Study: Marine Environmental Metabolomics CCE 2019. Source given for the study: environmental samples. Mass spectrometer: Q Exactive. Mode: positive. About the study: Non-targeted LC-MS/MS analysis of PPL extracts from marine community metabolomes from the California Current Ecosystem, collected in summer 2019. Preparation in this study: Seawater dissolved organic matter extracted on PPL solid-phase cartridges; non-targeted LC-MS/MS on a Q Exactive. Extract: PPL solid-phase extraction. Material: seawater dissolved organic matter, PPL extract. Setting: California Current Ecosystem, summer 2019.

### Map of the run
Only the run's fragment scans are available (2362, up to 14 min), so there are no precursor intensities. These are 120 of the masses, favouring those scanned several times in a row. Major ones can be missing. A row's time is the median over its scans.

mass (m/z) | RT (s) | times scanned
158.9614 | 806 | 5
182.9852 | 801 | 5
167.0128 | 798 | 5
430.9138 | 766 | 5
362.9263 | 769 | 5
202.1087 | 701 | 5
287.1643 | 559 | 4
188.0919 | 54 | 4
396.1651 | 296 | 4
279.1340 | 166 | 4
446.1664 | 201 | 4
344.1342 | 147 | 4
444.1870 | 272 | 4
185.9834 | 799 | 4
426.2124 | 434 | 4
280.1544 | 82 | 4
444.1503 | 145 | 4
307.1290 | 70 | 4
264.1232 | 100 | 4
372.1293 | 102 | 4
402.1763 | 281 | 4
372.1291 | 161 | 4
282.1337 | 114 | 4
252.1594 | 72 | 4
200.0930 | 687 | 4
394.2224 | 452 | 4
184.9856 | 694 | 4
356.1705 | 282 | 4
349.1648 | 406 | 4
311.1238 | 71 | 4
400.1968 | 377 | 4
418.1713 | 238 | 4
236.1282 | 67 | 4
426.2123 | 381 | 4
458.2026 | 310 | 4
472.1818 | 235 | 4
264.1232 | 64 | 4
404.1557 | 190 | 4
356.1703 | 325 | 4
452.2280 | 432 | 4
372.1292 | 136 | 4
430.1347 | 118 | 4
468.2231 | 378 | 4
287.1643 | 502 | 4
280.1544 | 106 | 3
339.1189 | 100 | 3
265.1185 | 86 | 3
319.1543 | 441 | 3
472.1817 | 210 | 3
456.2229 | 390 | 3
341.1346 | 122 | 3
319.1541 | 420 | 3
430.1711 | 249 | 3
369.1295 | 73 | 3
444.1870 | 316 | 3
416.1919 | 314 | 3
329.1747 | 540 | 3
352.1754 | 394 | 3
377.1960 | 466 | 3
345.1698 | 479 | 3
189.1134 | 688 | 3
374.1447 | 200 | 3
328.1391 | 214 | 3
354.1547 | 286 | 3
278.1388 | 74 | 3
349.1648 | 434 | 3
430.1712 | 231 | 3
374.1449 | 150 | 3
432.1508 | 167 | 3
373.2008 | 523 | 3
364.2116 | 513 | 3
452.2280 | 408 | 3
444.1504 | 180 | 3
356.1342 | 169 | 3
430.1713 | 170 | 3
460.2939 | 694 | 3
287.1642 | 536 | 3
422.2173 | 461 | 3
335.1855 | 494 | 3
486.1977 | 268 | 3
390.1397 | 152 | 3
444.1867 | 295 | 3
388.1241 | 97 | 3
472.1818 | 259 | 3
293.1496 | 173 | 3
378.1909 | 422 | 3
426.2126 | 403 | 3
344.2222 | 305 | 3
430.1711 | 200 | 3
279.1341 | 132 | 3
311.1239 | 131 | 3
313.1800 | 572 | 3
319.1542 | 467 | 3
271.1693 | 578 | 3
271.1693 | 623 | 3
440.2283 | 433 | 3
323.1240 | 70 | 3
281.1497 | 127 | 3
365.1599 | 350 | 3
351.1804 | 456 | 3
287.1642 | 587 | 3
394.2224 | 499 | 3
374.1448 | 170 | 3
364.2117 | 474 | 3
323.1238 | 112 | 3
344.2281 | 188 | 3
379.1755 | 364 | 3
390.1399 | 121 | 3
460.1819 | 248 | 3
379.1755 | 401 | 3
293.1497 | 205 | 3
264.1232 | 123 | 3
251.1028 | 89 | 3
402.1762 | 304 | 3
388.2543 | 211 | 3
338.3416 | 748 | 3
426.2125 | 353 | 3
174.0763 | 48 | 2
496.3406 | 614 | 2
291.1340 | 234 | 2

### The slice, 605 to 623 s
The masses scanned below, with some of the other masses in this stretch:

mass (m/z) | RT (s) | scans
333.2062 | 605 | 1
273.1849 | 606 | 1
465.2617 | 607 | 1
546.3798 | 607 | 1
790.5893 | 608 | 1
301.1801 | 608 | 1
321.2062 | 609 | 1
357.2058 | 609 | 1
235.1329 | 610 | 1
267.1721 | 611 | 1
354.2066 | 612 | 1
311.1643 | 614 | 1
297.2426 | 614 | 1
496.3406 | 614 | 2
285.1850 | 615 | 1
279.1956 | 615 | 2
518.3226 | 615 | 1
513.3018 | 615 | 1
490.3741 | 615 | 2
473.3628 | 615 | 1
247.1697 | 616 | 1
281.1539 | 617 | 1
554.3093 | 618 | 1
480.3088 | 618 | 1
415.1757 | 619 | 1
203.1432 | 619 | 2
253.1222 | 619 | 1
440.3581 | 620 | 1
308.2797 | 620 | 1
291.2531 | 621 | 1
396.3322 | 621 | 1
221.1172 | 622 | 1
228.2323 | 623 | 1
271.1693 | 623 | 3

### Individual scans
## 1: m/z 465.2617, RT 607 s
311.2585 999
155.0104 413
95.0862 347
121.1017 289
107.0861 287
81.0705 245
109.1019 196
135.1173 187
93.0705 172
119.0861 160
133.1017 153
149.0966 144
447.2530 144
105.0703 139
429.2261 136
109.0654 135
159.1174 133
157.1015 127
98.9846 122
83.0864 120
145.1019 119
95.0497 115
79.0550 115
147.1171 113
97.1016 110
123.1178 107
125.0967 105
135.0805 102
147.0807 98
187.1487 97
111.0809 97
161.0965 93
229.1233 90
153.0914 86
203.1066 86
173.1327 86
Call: Precursor loses H2O to 447.2530. Ion formula probably C22H42O8P+. This scan alone may not settle the call.

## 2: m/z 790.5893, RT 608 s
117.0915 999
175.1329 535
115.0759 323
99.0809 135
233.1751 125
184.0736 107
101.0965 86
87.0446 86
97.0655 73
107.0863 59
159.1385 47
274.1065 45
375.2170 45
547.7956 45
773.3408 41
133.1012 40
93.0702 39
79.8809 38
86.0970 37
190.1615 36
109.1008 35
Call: Fragments: 175.1329 C9H19O3+, 117.0915 C6H13O2+, 115.0759 C6H11O2+, 99.0809 C6H11O+. Likely CC(O)COC(C)COC(C)COC(C)COC(C)COC(C)COC(C)COC(C)COC(C)COC(C)COC(C)COC(C)COC(C)CO (C39H80O14, [M+NH4]+).
Possible structures for C39H80O14 [M+NH4]+ (probability): 0.74 CC(O)COC(C)COC(C)COC(C)COC(C)COC(C)COC(C)COC(C)COC(C)COC(C)COC(C)COC(C)COC(C)CO | 0.26 other

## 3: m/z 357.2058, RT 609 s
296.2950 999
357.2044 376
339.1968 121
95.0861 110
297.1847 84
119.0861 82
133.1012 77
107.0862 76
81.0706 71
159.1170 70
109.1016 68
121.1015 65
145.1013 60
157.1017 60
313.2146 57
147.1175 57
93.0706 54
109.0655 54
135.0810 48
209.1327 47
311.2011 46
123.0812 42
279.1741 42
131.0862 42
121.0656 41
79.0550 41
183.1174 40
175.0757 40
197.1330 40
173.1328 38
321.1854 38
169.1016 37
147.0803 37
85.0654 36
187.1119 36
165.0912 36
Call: Precursor loses H2O to 339.1968. Assigned product ions: 339.1968 C22H27O3+, 119.0861 C9H11+, 95.0861 C7H11+. Ion formula C22H29O4+; adduct and structure open. Some main peaks are unassigned, so the spectrum may be mixed.

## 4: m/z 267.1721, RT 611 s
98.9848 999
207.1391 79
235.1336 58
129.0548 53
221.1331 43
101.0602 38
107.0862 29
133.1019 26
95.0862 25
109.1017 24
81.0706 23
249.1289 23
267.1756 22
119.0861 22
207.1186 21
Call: Small ions: 129.0548 C6H9O3+. Ranked ion formulas (unconfirmed): C12H28O4P+ 0.83. Top candidate: [M+H]+ of C12H27O4P. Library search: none.

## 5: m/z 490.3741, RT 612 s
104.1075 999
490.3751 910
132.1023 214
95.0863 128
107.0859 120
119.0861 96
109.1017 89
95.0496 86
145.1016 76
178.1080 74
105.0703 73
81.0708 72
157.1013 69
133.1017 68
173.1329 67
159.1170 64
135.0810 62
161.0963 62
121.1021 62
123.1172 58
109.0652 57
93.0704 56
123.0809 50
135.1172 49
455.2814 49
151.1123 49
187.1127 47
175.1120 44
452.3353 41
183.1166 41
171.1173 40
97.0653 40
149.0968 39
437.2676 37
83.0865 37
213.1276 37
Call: Fragment formulas: 132.1023 C6H14NO2+, 104.1075 C5H14NO+, 95.0863 C7H11+. Tentatively LDGCC 16:0, CCCCCCCCCCCCCCCC(=O)OCC(O)COC(OCC[N+](C)(C)C)C(=O)[O-] or a related isomer (C26H51NO7, [M+H]+).

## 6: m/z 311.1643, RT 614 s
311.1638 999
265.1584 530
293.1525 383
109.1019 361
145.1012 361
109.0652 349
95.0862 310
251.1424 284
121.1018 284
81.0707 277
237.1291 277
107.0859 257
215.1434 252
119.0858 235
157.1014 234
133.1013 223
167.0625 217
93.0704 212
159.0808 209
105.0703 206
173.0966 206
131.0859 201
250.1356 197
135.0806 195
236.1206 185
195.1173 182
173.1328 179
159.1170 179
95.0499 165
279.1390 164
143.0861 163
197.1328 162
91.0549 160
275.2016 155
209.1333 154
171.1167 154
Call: Precursor loses CH4O to 279.1390. Assigned ions: 109.1019 C8H13+, 109.0652 C7H9O+, 95.0862 C7H11+. Ion formula C20H23O3+; adduct and structure open.
Possible structures for C20H24O4 [M+H-H2O]+ (probability): 0.17 Crocetin, CC(C=CC=C(C)C(=O)O)=CC=CC=C(C)C=CC=C(C)C(=O)O | 0.83 other

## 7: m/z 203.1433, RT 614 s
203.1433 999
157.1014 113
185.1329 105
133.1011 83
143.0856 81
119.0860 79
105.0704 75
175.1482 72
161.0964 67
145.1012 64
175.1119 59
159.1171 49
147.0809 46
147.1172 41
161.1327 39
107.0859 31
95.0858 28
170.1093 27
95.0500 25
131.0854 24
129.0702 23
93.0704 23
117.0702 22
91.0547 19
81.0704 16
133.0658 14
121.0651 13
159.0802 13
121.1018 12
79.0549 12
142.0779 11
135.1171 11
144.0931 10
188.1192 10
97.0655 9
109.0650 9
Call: Assigned product ions: 185.1329 C14H17+, 133.1011 C10H13+. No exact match. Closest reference: 3-(2-methylpropyl)-3a,4,5,6-tetrahydro-2-benzofuran-1(3h)-one, CC(C)CC1OC(=O)C2=CCCCC21 ([M+H-H2O]+ 177.1274), shifted by +26.0157 (+C2H2). That gives C14H19O+. Most simply C2H2 more (two carbons and a double bond), position undetermined. Treat the relationship as a lead only.

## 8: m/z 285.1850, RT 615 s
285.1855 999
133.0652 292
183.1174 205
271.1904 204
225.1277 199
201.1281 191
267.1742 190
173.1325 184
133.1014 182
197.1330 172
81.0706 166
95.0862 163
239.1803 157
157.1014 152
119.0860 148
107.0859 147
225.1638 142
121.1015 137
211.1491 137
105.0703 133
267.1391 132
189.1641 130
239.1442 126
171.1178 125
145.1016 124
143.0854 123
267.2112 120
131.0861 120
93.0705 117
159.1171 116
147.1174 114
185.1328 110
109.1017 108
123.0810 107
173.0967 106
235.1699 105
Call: Assigned ions: 225.1277 C16H17O+, 201.1281 C14H17O+, 183.1174 C14H15+, 173.1325 C13H17+, 133.1014 C10H13+, 133.0652 C9H9O+. Ion formula C19H25O2+; adduct and structure open.

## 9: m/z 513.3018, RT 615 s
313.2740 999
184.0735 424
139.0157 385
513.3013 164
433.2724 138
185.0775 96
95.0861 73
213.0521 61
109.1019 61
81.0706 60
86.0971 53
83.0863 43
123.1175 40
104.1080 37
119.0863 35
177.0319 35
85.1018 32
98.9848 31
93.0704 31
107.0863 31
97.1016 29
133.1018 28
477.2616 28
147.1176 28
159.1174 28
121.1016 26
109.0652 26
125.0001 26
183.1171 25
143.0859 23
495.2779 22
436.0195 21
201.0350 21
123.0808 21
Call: Small ions: 109.1019 C8H13+, 95.0861 C7H11+, 86.0971 C5H12N+, 81.0706 C6H9+. Formula: undetermined. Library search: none.

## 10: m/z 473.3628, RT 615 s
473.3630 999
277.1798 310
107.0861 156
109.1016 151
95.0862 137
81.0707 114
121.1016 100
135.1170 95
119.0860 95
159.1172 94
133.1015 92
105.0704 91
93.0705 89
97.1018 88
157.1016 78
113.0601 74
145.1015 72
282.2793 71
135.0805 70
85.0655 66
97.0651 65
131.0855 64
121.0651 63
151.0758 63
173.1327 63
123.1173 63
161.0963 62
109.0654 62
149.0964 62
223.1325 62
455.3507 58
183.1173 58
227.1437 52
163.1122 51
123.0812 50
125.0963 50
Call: Ion formula C30H49O4+; adduct and structure open.

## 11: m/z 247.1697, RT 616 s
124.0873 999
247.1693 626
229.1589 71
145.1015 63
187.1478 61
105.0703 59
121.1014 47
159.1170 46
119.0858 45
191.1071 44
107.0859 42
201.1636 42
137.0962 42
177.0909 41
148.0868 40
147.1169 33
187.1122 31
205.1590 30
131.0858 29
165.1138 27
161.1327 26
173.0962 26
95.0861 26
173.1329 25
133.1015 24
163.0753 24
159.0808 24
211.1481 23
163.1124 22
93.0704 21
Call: Assigned product ions: 229.1589 C16H21O+, 121.1014 C9H13+, 105.0703 C8H9+. Ion formula C16H23O2+; adduct and structure open.

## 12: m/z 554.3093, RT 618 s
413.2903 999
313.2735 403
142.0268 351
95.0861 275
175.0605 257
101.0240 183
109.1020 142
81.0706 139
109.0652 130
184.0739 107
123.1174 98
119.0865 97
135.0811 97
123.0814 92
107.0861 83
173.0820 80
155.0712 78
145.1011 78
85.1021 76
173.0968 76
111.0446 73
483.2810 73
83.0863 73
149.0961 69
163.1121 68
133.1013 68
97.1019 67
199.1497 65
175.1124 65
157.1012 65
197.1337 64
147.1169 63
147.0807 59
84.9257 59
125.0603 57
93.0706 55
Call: Fragments: 413.2903 C23H41O6+, 142.0268 C2H9NO4P+, 95.0861 C7H11+. Ion formula C25H49NO10P+; adduct and structure open. Likely class: Glycerophospholipids.

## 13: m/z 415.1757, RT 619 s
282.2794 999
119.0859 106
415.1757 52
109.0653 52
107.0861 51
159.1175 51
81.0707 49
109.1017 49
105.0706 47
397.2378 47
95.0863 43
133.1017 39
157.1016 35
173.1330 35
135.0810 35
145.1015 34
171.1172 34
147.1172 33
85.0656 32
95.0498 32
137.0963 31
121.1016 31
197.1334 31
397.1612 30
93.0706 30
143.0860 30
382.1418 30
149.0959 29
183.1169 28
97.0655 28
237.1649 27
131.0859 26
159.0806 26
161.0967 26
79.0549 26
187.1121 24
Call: Ion formula probably C23H27O7+. This scan alone may not settle the call. Some main peaks are unassigned, so the spectrum may be mixed.

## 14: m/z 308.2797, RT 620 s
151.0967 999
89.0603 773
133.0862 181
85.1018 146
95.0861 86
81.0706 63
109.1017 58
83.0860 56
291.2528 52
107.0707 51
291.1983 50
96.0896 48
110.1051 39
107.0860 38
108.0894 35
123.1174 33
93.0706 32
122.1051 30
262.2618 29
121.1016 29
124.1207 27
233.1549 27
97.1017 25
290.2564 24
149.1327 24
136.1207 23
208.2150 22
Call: Peaks explained: 151.0967 C6H15O4+, 95.0861 C7H11+, 85.1018 C6H13+, 81.0706 C6H9+. Tentatively 2-[2-(2-decoxyethoxy)ethoxy]ethanol, CCCCCCCCCCOCCOCCOCCO or a related isomer (C16H34O4, [M+NH4]+).

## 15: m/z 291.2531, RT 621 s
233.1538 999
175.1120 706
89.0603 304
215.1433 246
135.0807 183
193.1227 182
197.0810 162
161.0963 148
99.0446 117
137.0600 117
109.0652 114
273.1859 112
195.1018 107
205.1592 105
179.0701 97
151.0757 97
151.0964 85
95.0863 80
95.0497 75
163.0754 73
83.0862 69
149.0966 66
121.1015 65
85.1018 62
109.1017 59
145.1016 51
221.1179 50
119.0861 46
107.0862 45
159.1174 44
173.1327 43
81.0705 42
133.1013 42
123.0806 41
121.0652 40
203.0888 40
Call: Elutes with scan 14, and together they fit one molecule, C16H34O4, as [M+NH4]+ there and [M+H]+ here. The ion is then C16H35O4+.

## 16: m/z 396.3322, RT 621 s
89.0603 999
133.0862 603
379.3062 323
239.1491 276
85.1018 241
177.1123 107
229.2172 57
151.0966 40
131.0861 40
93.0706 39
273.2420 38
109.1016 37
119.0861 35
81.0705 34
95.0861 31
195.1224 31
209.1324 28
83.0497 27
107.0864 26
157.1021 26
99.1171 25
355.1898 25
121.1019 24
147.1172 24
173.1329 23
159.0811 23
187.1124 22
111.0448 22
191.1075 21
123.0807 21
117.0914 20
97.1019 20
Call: Fragments: 133.0862 C6H13O3+, 89.0603 C4H9O2+. Ion C20H46NO6+, likely [M+NH4]+ of C20H42O6; structure open.
Possible structures for C20H42O6 [M+NH4]+ (probability): 0.52 2-[2-[2-[2-(2-decoxyethoxy)ethoxy]ethoxy]ethoxy]ethanol, CCCCCCCCCCOCCOCCOCCOCCOCCO | 0.06 CCCCC(C)CCCCOCCOCCOCCOCCOCCO | 0.05 CCCCCCC(C)CCOCCOCCOCCOCCOCCO | 0.04 CC(C)CCCCCCCOCCOCCOCCOCCOCCO | 0.04 CCCCCC(C)CCCOCCOCCOCCOCCOCCO | 0.29 other

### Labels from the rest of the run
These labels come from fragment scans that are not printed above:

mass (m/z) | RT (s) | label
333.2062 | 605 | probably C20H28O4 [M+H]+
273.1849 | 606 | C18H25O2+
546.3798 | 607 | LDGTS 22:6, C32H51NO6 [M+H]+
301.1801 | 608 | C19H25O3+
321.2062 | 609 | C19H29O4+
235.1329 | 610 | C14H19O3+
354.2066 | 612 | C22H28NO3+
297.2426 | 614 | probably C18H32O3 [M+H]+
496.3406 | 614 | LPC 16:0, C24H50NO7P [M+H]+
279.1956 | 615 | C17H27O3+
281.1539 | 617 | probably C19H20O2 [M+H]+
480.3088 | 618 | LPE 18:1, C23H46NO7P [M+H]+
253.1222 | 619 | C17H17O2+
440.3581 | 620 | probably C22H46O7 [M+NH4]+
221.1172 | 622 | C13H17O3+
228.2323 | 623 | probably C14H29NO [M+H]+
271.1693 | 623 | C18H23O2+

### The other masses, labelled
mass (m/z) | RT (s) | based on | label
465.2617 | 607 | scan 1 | tentatively C22H42O8P+
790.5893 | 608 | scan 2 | likely CC(O)COC(C)COC(C)COC(C)COC(C)COC(C)COC(C)COC(C)COC(C)COC(C)COC(C)COC(C)COC(C)CO, C39H80O14 [M+NH4]+, usually a lab contaminant
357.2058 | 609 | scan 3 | probably C22H29O4+ (the spectrum may be mixed)
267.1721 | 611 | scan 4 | not assigned
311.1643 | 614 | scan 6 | C20H23O3+
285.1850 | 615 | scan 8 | C19H25O2+
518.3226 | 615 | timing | probably [M+Na]+ of the molecule that gives 496.3406 (LPC 16:0)
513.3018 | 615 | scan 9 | not assigned
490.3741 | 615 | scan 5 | tentatively LDGCC 16:0 or an isomer, C26H51NO7 [M+H]+
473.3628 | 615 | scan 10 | C30H49O4+
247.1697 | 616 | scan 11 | probably C16H23O2+
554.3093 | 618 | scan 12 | C25H49NO10P+
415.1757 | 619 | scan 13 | tentatively C23H27O7+ (the spectrum may be mixed)
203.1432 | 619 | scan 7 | C14H19O+
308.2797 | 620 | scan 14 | tentatively 2-[2-(2-decoxyethoxy)ethoxy]ethanol or an isomer, C16H34O4 [M+NH4]+, usually a lab contaminant
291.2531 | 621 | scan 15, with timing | probably [M+H]+ of the molecule that gives 308.2797 (tentatively 2-[2-(2-decoxyethoxy)ethoxy]ethanol or an isomer), usually a lab contaminant
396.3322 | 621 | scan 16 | probably C20H42O6 [M+NH4]+

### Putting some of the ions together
- At 614 s, 2 masses probably come from one molecule, LPC 16:0 (C24H50NO7P): 496.3406 [M+H]+ and 518.3226 [M+Na]+.
- At 620 s, 2 masses probably come from one molecule, tentatively 2-[2-(2-decoxyethoxy)ethoxy]ethanol or an isomer (C16H34O4), usually a lab contaminant: 308.2797 [M+NH4]+ and 291.2531 [M+H]+.